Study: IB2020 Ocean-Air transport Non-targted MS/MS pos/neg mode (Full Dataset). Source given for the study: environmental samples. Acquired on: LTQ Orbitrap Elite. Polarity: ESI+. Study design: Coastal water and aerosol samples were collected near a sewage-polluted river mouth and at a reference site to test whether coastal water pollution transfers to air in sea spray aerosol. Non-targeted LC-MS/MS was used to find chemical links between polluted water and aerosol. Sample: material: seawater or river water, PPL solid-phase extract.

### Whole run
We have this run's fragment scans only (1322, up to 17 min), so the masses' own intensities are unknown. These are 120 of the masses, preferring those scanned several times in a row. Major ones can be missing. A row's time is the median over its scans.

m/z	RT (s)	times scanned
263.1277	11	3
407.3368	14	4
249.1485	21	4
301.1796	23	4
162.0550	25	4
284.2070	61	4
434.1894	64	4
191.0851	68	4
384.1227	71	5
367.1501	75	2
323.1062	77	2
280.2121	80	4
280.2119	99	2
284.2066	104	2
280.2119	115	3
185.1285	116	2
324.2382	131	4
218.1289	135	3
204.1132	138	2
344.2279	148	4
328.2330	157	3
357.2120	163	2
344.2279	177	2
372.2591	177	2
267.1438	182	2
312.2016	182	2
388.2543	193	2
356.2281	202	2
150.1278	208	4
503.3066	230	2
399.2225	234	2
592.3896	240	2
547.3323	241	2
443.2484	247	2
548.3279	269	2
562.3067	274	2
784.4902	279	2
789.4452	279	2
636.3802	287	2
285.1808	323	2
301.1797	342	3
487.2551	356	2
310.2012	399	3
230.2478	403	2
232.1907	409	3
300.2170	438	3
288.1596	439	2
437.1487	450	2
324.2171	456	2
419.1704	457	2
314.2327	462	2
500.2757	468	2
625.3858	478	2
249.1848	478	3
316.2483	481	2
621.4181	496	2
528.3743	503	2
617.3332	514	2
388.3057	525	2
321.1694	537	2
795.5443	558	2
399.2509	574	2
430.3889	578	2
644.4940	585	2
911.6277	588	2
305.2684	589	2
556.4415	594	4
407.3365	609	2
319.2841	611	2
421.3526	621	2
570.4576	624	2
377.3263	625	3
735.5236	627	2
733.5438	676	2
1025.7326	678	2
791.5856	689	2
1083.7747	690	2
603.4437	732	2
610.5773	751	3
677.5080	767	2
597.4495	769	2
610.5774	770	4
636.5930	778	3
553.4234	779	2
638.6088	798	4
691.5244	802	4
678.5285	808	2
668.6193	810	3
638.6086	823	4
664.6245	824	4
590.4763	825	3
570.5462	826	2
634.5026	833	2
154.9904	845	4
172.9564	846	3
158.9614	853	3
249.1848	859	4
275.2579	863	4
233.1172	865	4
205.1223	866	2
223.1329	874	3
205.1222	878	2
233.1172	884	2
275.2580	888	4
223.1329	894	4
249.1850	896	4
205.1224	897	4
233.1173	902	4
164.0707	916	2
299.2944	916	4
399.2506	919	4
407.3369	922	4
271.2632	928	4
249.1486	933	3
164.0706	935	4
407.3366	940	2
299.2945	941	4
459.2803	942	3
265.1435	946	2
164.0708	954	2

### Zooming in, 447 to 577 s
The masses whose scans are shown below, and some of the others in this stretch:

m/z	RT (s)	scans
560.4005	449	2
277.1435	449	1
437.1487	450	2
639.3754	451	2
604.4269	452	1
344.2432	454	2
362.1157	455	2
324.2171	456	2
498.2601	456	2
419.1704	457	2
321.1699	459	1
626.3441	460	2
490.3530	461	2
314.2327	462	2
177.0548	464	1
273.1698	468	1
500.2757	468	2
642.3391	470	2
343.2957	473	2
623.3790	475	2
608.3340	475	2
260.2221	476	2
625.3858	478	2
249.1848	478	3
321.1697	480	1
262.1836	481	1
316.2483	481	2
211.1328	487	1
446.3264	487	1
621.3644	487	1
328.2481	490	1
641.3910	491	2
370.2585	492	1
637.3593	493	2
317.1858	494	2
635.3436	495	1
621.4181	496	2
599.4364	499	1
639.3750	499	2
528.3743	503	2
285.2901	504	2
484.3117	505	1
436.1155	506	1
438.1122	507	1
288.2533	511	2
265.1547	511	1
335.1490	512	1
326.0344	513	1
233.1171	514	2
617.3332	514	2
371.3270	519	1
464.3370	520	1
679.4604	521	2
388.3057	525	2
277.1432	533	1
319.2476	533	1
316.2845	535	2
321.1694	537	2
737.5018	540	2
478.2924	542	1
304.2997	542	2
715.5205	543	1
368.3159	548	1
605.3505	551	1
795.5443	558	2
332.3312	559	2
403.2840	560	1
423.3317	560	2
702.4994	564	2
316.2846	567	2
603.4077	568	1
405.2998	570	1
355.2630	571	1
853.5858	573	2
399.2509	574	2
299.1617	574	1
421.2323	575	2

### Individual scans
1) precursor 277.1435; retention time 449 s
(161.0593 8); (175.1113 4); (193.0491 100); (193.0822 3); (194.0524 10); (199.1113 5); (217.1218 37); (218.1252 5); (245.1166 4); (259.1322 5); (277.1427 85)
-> Ion formula C16H21O4+; adduct and structure open.
Annotated peaks: 161.0593 C10H9O2+; 193.0491 C10H9O4+; 199.1113 C14H15O+; 217.1218 C14H17O2+; 259.1322 C16H19O3+; 277.1427 C16H21O4+ precursor

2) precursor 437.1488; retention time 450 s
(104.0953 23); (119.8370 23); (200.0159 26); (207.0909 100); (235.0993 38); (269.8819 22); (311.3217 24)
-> [M+H]+ of C22H21ClN6O2; best candidate, uncertain: Losartan carboxylic acid, CCCCc1nc(Cl)c(C(=O)O)n1Cc1ccc(-c2ccccc2-c2nn[nH]n2)cc1. Likely class: Azoles.
Annotated peaks: 207.0909 C14H11N2+; 235.0993 C13H16ClN2+
Candidates for C22H21ClN6O2 [M+H]+, with the chance of each: Losartan carboxylic acid, CCCCc1nc(Cl)c(C(=O)O)n1Cc1ccc(-c2ccccc2-c2nn[nH]n2)cc1 (61%); not listed (39%)

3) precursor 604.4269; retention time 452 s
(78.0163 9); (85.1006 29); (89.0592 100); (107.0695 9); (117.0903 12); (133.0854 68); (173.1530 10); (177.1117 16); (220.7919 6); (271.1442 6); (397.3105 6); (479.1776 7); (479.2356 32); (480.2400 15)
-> Ion C28H62NO12+, likely [M+NH4]+ of C28H58O12; structure open.
Annotated peaks: 85.1006 C6H13+; 89.0592 C4H9O2+; 107.0695 C4H11O3+; 117.0903 C6H13O2+; 133.0854 C6H13O3+; 173.1530 C10H21O2+; 177.1117 C8H17O4+
Candidates for C28H58O12 [M+NH4]+, with the chance of each: CCCCCCOCCOCCOCCOCCOCCOCCOCCOCCOCCOCCOCCO (49%); CCC(C)CCOCCOCCOCCOCCOCCOCCOCCOCCOCCOCCOCCO (in silico) (4%); not listed (47%)

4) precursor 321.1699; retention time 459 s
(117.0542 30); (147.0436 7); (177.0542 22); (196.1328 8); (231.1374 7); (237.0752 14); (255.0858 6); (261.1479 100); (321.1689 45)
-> Ion C18H25O5+, likely [M+H]+ of C18H24O5; structure open.
Annotated peaks: 117.0542 C5H9O3+; 147.0436 C9H7O2+; 177.0542 C10H9O3+; 231.1374 C15H19O2+; 237.0752 C12H13O5+; 261.1479 C16H21O3+; 321.1689 C18H25O5+ precursor

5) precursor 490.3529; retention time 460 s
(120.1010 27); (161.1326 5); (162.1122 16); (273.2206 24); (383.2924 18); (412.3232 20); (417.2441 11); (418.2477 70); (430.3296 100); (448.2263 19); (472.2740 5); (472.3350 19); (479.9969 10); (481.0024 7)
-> Ion formula C29H48NO5+; adduct and structure open.
Annotated peaks: 120.1010 C5H14NO2+; 161.1326 C12H17+; 162.1122 C7H16NO3+; 273.2206 C19H29O+; 383.2924 C26H39O2+; 430.3296 C27H44NO3+

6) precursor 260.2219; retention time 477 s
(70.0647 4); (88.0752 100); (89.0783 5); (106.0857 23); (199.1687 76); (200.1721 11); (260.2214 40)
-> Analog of Lauryl diethanolamide (CCCCCCCCCCCC(=O)N(CCO)CCO); mass difference -28.0313, -C2H4. So [M+H]+ of C14H29NO3. Reads as C2H4 fewer (chain two carbons shorter). The scaffold is a hypothesis.
Annotated peaks: 70.0647 C4H8N+; 88.0752 C4H10NO+; 106.0857 C4H12NO2+; 199.1687 C12H23O2+; 260.2214 C14H30NO3+ precursor

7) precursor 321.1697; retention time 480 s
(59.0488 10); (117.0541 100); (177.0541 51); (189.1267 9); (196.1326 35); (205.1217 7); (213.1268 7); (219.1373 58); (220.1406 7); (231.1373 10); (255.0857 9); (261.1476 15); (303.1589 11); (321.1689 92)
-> Ion C18H25O5+, likely [M+H]+ of C18H24O5; structure open.
Annotated peaks: 59.0488 C3H7O+; 117.0541 C5H9O3+; 177.0541 C10H9O3+; 189.1267 C13H17O+; 205.1217 C13H17O2+; 213.1268 C15H17O+; 219.1373 C14H19O2+; 231.1373 C15H19O2+; 261.1476 C16H21O3+; 321.1689 C18H25O5+ precursor

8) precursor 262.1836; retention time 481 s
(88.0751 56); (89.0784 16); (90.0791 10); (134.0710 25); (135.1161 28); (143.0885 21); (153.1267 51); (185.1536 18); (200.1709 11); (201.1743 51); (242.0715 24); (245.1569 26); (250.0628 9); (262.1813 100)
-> Losses from the precursor: NH3 to 245.1569. By mass alone: 88.0751 C4H10NO+.

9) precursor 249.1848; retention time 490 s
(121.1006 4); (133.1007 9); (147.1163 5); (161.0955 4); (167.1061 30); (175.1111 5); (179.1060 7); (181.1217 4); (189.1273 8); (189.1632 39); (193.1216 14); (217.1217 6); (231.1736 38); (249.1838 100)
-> Ion C16H25O2+, likely [M+H]+ of C16H24O2; structure open.
Annotated peaks: 121.1006 C9H13+; 133.1007 C10H13+; 147.1163 C11H15+; 161.0955 C11H13O+; 167.1061 C10H15O2+; 175.1111 C12H15O+; 179.1060 C11H15O2+; 181.1217 C11H17O2+; 189.1273 C13H17O+; 189.1632 C14H21+; 193.1216 C12H17O2+; 231.1736 C16H23O+; 249.1838 C16H25O2+ precursor

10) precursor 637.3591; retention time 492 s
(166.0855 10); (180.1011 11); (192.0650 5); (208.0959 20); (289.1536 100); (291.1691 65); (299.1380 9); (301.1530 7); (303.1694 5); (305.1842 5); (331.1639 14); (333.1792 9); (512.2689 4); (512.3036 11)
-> Ion C35H49N4O7+, likely [M+H]+ of C35H48N4O7; structure open. Likely class: Tetrapyrroles and derivatives.
Annotated peaks: 166.0855 C9H12NO2+; 180.1011 C10H14NO2+; 192.0650 C10H10NO3+; 208.0959 C11H14NO3+; 289.1536 C16H21N2O3+; 291.1691 C16H23N2O3+; 299.1380 C17H19N2O3+; 301.1530 C17H21N2O3+; 303.1694 C17H23N2O3+; 305.1842 C17H25N2O3+; 331.1639 C18H23N2O4+; 333.1792 C18H25N2O4+

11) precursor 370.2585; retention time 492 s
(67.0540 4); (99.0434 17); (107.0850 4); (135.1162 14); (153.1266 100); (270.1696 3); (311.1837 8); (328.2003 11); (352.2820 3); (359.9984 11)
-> Formula candidates: C20H36NO5+, score 0.61. Under C20H36NO5+: peaks explained: 311.1837 C17H27O5+, 153.1266 C10H17O+, 135.1162 C10H15+, 99.0434 C5H7O2+.

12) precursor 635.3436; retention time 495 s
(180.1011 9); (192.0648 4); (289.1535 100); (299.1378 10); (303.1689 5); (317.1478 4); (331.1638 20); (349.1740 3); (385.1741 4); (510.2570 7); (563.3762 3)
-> Ion C35H47N4O7+, likely [M+H]+ of C35H46N4O7; structure open. Likely class: Tetrapyrroles and derivatives.
Annotated peaks: 180.1011 C10H14NO2+; 192.0648 C10H10NO3+; 289.1535 C16H21N2O3+; 299.1378 C17H19N2O3+; 303.1689 C17H23N2O3+; 317.1478 C17H21N2O4+; 331.1638 C18H23N2O4+; 385.1741 C21H25N2O5+; 510.2570 C28H36N3O6+

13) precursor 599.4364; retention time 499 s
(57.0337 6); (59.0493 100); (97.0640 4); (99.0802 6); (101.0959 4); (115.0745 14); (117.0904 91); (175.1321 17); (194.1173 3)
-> PPG (10), C30H62O11, [M+H]+, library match (level 2). SMILES C(OC(C)COC(C)COC(C)CO)C(C)OCC(C)OCC(C)OCC(C)OCC(C)OCC(C)OCC(C)O. (Organic oxygen compounds > Organooxygen compounds).
Annotated peaks: 57.0337 C3H5O+; 59.0493 C3H7O+; 99.0802 C6H11O+; 101.0959 C6H13O+; 115.0745 C6H11O2+; 117.0904 C6H13O2+; 175.1321 C9H19O3+

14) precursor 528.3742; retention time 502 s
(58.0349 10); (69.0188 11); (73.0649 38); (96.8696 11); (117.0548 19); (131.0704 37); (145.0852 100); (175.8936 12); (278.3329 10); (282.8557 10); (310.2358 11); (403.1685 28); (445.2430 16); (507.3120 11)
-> Ion C25H54NO10+, likely [M+NH4]+ of C25H50O10; structure open. A better scan would help confirm this.
Annotated peaks: 73.0649 C4H9O+; 117.0548 C5H9O3+; 131.0704 C6H11O3+; 145.0852 C7H13O3+

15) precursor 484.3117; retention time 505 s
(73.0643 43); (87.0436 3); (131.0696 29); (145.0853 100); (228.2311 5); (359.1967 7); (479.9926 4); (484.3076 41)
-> Ion C22H46NO10+, likely [M+NH4]+ of C22H42O10; structure open.
Annotated peaks: 73.0643 C4H9O+; 131.0696 C6H11O3+; 145.0853 C7H13O3+; 228.2311 C14H30NO+; 484.3076 C22H46NO10+ precursor

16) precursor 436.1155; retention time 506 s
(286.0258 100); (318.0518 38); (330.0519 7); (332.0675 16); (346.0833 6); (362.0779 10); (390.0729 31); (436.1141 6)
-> Ion C21H23ClNO7+, likely [M+H]+ of C21H22ClNO7; structure open. Likely class: Benzene and substituted derivatives.
Annotated peaks: 286.0258 C15H9ClNO3+; 318.0518 C16H13ClNO4+; 330.0519 C17H13ClNO4+; 332.0675 C17H15ClNO4+; 346.0833 C18H17ClNO4+; 362.0779 C18H17ClNO5+; 390.0729 C19H17ClNO6+; 436.1141 C21H23ClNO7+ precursor
Candidates for C21H22ClNO7 [M+H]+, with the chance of each: CCOC(=O)c1c(COCC(=O)OC)nc(C)c(C(=O)OC)c1-c1ccccc1Cl (in silico) (19%); CCOC(=O)c1c(C)nc(COCC(=O)O)c(C(=O)OCC)c1-c1ccccc1Cl (in silico) (3%); not listed (78%)

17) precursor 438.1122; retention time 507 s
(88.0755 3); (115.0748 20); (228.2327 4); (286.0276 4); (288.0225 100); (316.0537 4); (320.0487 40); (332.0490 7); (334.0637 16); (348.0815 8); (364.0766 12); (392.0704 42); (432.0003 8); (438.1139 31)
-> Tentative composition C21H23ClNO7+. What was isolated is the M+2 isotope of that ion.

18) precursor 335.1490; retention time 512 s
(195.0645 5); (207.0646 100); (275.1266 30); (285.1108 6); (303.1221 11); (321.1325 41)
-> [M+H]+ of C18H22O6; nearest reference COC(=O)CCC(C)=CCc1c(O)c2c(c(C)c1OC)COC2=O, or a close isomer.
Annotated peaks: 195.0645 C10H11O4+; 207.0646 C11H11O4+; 275.1266 C16H19O4+; 285.1108 C17H17O4+; 303.1221 C17H19O5+; 321.1325 C17H21O6+

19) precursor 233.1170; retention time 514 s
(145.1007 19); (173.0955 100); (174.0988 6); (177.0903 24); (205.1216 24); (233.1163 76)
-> Ion formula C14H17O3+; adduct and structure open.
Annotated peaks: 145.1007 C11H13+; 173.0955 C12H13O+; 177.0903 C11H13O2+; 205.1216 C13H17O2+; 233.1163 C14H17O3+ precursor

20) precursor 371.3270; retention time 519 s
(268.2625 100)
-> Ion formula C21H43N2O3+; adduct and structure open.
Annotated peaks: 268.2625 C17H34NO+

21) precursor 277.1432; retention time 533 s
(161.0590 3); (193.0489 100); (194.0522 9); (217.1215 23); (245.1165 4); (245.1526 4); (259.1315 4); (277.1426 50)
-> Ion formula C16H21O4+; adduct and structure open.
Annotated peaks: 193.0489 C10H9O4+; 217.1215 C14H17O2+; 277.1426 C16H21O4+ precursor

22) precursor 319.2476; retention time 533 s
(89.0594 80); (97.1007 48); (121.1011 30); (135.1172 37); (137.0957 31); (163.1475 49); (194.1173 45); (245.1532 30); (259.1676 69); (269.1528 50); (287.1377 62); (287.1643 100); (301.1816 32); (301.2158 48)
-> By mass alone: 97.1007 C7H13+, 89.0594 C4H9O2+. Often a marker: 89.0594 (polyethylene glycol unit); isomers are possible.

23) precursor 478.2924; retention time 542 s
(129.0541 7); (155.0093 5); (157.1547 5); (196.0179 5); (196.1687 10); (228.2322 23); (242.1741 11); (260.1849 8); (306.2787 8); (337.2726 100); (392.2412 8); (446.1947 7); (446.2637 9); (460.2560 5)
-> [M+H]+ of LPE 18:2, C23H44NO7P (rule-based lipid annotation).
Annotated peaks: 129.0541 C6H9O3+; 155.0093 C3H8O5P+; 196.1687 C12H22NO+; 242.1741 C13H24NO3+; 260.1849 C13H26NO4+; 306.2787 C20H36NO+; 337.2726 C21H37O3+; 446.2637 C22H41NO6P+

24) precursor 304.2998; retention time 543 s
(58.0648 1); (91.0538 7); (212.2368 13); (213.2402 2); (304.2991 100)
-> [M]+ of C21H38N: Benzododecinium, CCCCCCCCCCCC[N+](C)(C)Cc1ccccc1, or an isomer much like it. Likely class: Benzene and substituted derivatives.
Annotated peaks: 58.0648 C3H8N+; 91.0538 C7H7+; 212.2368 C14H30N+; 304.2991 C21H38N+ precursor

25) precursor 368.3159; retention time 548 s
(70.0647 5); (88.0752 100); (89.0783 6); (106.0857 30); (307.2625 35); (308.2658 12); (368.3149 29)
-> Lipid FA 18:2 amide of diethanolamine (C22H41NO3, [M+H]+); chains and positions are not fixed.
Annotated peaks: 70.0647 C4H8N+; 88.0752 C4H10NO+; 106.0857 C4H12NO2+; 307.2625 C20H35O2+; 368.3149 C22H42NO3+ precursor

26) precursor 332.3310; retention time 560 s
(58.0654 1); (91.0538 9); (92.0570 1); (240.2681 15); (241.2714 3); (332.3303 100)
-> [M]+ of C23H42N: Benzyl-dimethyl-tetradecylammonium, CCCCCCCCCCCCCC[N+](C)(C)Cc1ccccc1, or an isomer much like it. Likely class: Benzene and substituted derivatives.
Annotated peaks: 58.0654 C3H8N+; 91.0538 C7H7+; 240.2681 C16H34N+; 332.3303 C23H42N+ precursor

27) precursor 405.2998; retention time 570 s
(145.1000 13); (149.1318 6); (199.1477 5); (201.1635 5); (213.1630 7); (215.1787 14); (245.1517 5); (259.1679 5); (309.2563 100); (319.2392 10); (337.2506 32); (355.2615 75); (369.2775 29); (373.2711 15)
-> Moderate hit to methyl (3alpha)-3-hydroxy-12-oxocholan-24-oate, COC(=O)CCC(C)C1CCC2C3CCC4CC(O)CCC4(C)C3CC(=O)C12C; C25H40O4 as [M+H]+. The formula is firmer than the structure. Class: Lipids and lipid-like molecules / Steroids and steroid derivatives.
Annotated peaks: 145.1000 C11H13+; 149.1318 C11H17+; 199.1477 C15H19+; 201.1635 C15H21+; 213.1630 C16H21+; 215.1787 C16H23+; 245.1517 C16H21O2+; 259.1679 C17H23O2+; 309.2563 C23H33+; 337.2506 C24H33O+; 355.2615 C24H35O2+; 369.2775 C25H37O2+; 373.2711 C24H37O3+

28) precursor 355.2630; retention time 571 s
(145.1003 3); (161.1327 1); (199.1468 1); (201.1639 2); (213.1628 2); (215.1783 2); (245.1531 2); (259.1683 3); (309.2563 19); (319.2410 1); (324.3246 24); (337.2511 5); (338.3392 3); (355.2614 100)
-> Ion C24H35O2+, likely [M+H-2H2O]+ of C24H38O4; structure open.
Annotated peaks: 145.1003 C11H13+; 161.1327 C12H17+; 199.1468 C15H19+; 213.1628 C16H21+; 215.1783 C16H23+; 245.1531 C16H21O2+; 259.1683 C17H23O2+; 309.2563 C23H33+; 319.2410 C24H31+; 337.2511 C24H33O+; 355.2614 C24H35O2+ precursor
Candidates for C24H38O4 [M+H-2H2O]+, with the chance of each: 12-Ketolithocholic acid, CC(CCC(=O)O)C1CCC2C3CCC4CC(O)CCC4(C)C3CC(=O)C12C (41%); CC(CC(O)C(=O)O)C1CCC2C3CCC4CCCCC4(C)C3CC(=O)C12C (5%); 7beta-Hydroxy-12-oxo-5beta-cholan-24-oic Acid, CC(CCC(=O)O)C1CCC2C3C(O)CC4CCCCC4(C)C3CC(=O)C12C (4%); CC(CCC(=O)O)C1CCC2C3CCC4CCCC(O)C4(C)C3CC(=O)C12C (3%); not listed (47%)

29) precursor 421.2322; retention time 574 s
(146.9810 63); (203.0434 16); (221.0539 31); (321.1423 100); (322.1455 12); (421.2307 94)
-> Ion C18H39NaO7P+, likely [M+Na]+ of C18H39O7P; structure open.
Annotated peaks: 146.9810 C2H5NaO4P+; 203.0434 C6H13NaO4P+; 221.0539 C6H15NaO5P+; 321.1423 C12H27NaO6P+; 421.2307 C18H39NaO7P+ precursor
Candidates for C18H39O7P [M+Na]+, with the chance of each: Tri(butoxyethyl)phosphate, CCCCOCCOP(=O)(OCCOCCCC)OCCOCCCC (17%); not listed (83%)

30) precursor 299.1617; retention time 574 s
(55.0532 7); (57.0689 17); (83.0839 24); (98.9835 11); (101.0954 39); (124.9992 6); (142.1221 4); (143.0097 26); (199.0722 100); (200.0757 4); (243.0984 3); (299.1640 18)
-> Bis(2-butoxyethyl) hydrogen phosphate, C12H27O6P, [M+H]+, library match (level 2). SMILES C(COP(=O)(O)OCCOCCCC)OCCCC.
Annotated peaks: 55.0532 C4H7+; 57.0689 C4H9+; 98.9835 H4O4P+; 101.0954 C6H13O+; 143.0097 C2H8O5P+; 199.0722 C6H16O5P+; 243.0984 C8H20O6P+; 299.1640 C12H28O6P+ precursor

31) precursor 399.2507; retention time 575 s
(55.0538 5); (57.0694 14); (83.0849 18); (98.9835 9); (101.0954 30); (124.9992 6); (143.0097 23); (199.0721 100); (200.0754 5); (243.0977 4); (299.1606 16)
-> Appears at about the same time as scan 29, and together they fit one molecule, C18H39O7P, as [M+Na]+ there and [M+H]+ here. Putatively Tri(butoxyethyl)phosphate (C18H39O7P, [M+H]+): C(COP(=O)(OCCOCCCC)OCCOCCCC)OCCCC. Compound class: Organic phosphoric acids and derivatives.
Annotated peaks: 57.0694 C4H9+; 83.0849 C6H11+; 98.9835 H4O4P+; 101.0954 C6H13O+; 124.9992 C2H6O4P+; 143.0097 C2H8O5P+; 199.0721 C6H16O5P+; 243.0977 C8H20O6P+; 299.1606 C12H28O6P+

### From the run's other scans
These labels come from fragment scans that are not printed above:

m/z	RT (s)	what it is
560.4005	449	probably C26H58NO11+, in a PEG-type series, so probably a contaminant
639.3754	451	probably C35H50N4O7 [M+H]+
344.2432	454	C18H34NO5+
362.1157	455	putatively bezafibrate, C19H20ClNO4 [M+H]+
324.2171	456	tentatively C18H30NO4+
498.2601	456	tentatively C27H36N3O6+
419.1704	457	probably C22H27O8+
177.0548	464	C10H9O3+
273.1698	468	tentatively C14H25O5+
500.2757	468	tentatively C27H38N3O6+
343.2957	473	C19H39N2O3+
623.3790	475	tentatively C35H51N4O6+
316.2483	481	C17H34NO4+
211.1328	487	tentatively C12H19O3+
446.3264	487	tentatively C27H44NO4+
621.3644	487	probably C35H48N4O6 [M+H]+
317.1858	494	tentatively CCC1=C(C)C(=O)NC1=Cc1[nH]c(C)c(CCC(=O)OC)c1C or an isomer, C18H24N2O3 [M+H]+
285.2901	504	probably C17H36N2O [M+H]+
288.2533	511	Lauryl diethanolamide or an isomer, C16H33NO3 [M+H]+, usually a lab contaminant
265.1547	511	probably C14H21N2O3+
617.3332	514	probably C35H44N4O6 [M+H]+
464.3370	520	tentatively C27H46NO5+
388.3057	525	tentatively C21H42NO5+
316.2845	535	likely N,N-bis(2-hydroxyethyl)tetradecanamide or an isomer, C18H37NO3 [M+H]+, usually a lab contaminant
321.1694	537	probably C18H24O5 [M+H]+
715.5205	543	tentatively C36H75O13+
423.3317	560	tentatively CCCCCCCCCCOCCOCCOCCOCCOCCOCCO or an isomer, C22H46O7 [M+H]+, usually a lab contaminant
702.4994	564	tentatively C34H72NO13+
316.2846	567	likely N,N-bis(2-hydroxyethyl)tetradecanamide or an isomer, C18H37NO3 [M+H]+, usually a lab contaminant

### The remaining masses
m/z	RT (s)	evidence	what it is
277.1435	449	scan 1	C16H21O4+
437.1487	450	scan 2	tentatively Losartan carboxylic acid, C22H21ClN6O2 [M+H]+
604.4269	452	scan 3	probably C28H58O12 [M+NH4]+, in a PEG-type series, so probably a contaminant
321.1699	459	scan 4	probably C18H24O5 [M+H]+
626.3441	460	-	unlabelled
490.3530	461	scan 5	C29H48NO5+
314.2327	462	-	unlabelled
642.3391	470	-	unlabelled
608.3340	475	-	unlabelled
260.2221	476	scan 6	probably C14H29NO3 [M+H]+
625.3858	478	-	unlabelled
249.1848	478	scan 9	probably C16H24O2 [M+H]+
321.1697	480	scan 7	probably C18H24O5 [M+H]+
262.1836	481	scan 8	unlabelled
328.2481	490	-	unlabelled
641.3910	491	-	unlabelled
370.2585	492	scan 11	unlabelled
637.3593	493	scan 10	probably C35H48N4O7 [M+H]+
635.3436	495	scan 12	probably C35H46N4O7 [M+H]+
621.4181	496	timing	probably [M+Na]+ of the molecule that gives 599.4364 (putatively PPG (10)), usually a lab contaminant
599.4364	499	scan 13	putatively PPG (10), C30H62O11 [M+H]+, usually a lab contaminant
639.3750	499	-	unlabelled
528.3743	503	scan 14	probably C25H50O10 [M+NH4]+
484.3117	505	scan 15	probably C22H42O10 [M+NH4]+
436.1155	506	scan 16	probably C21H22ClNO7 [M+H]+
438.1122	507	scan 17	perhaps an isotope peak of C21H23ClNO7+
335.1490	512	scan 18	tentatively COC(=O)CCC(C)=CCc1c(O)c2c(c(C)c1OC)COC2=O or an isomer, C18H22O6 [M+H]+
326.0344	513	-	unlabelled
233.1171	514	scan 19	C14H17O3+
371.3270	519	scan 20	C21H43N2O3+
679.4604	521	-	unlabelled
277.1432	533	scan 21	C16H21O4+
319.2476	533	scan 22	unlabelled
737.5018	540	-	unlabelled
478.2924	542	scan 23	LPE 18:2, C23H44NO7P [M+H]+
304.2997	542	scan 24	Benzododecinium or an isomer, C21H38N [M]+, usually a lab contaminant
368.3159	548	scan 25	FA 18:2 amide of diethanolamine, C22H41NO3 [M+H]+, usually a lab contaminant
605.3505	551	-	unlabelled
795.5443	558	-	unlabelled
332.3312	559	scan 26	Benzyl-dimethyl-tetradecylammonium or an isomer, C23H42N [M]+, usually a lab contaminant
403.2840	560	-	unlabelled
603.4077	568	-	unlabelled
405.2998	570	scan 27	tentatively methyl (3alpha)-3-hydroxy-12-oxocholan-24-oate or an isomer, C25H40O4 [M+H]+
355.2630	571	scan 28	probably C24H38O4 [M+H-2H2O]+
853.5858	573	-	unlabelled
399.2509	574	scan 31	putatively Tri(butoxyethyl)phosphate, C18H39O7P [M+H]+, usually a lab contaminant
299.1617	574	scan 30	putatively Bis(2-butoxyethyl) hydrogen phosphate, C12H27O6P [M+H]+, usually a lab contaminant
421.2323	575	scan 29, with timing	probably [M+Na]+ of the molecule that gives 399.2509 (putatively Tri(butoxyethyl)phosphate), usually a lab contaminant

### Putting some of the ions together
- At 499 s, 2 masses probably come from one molecule, putatively PPG (10) (C30H62O11), usually a lab contaminant: 599.4364 [M+H]+ and 621.4181 [M+Na]+.
- At 574 s, 2 masses probably come from one molecule, putatively Tri(butoxyethyl)phosphate (C18H39O7P), usually a lab contaminant: 399.2509 [M+H]+ and 421.2323 [M+Na]+.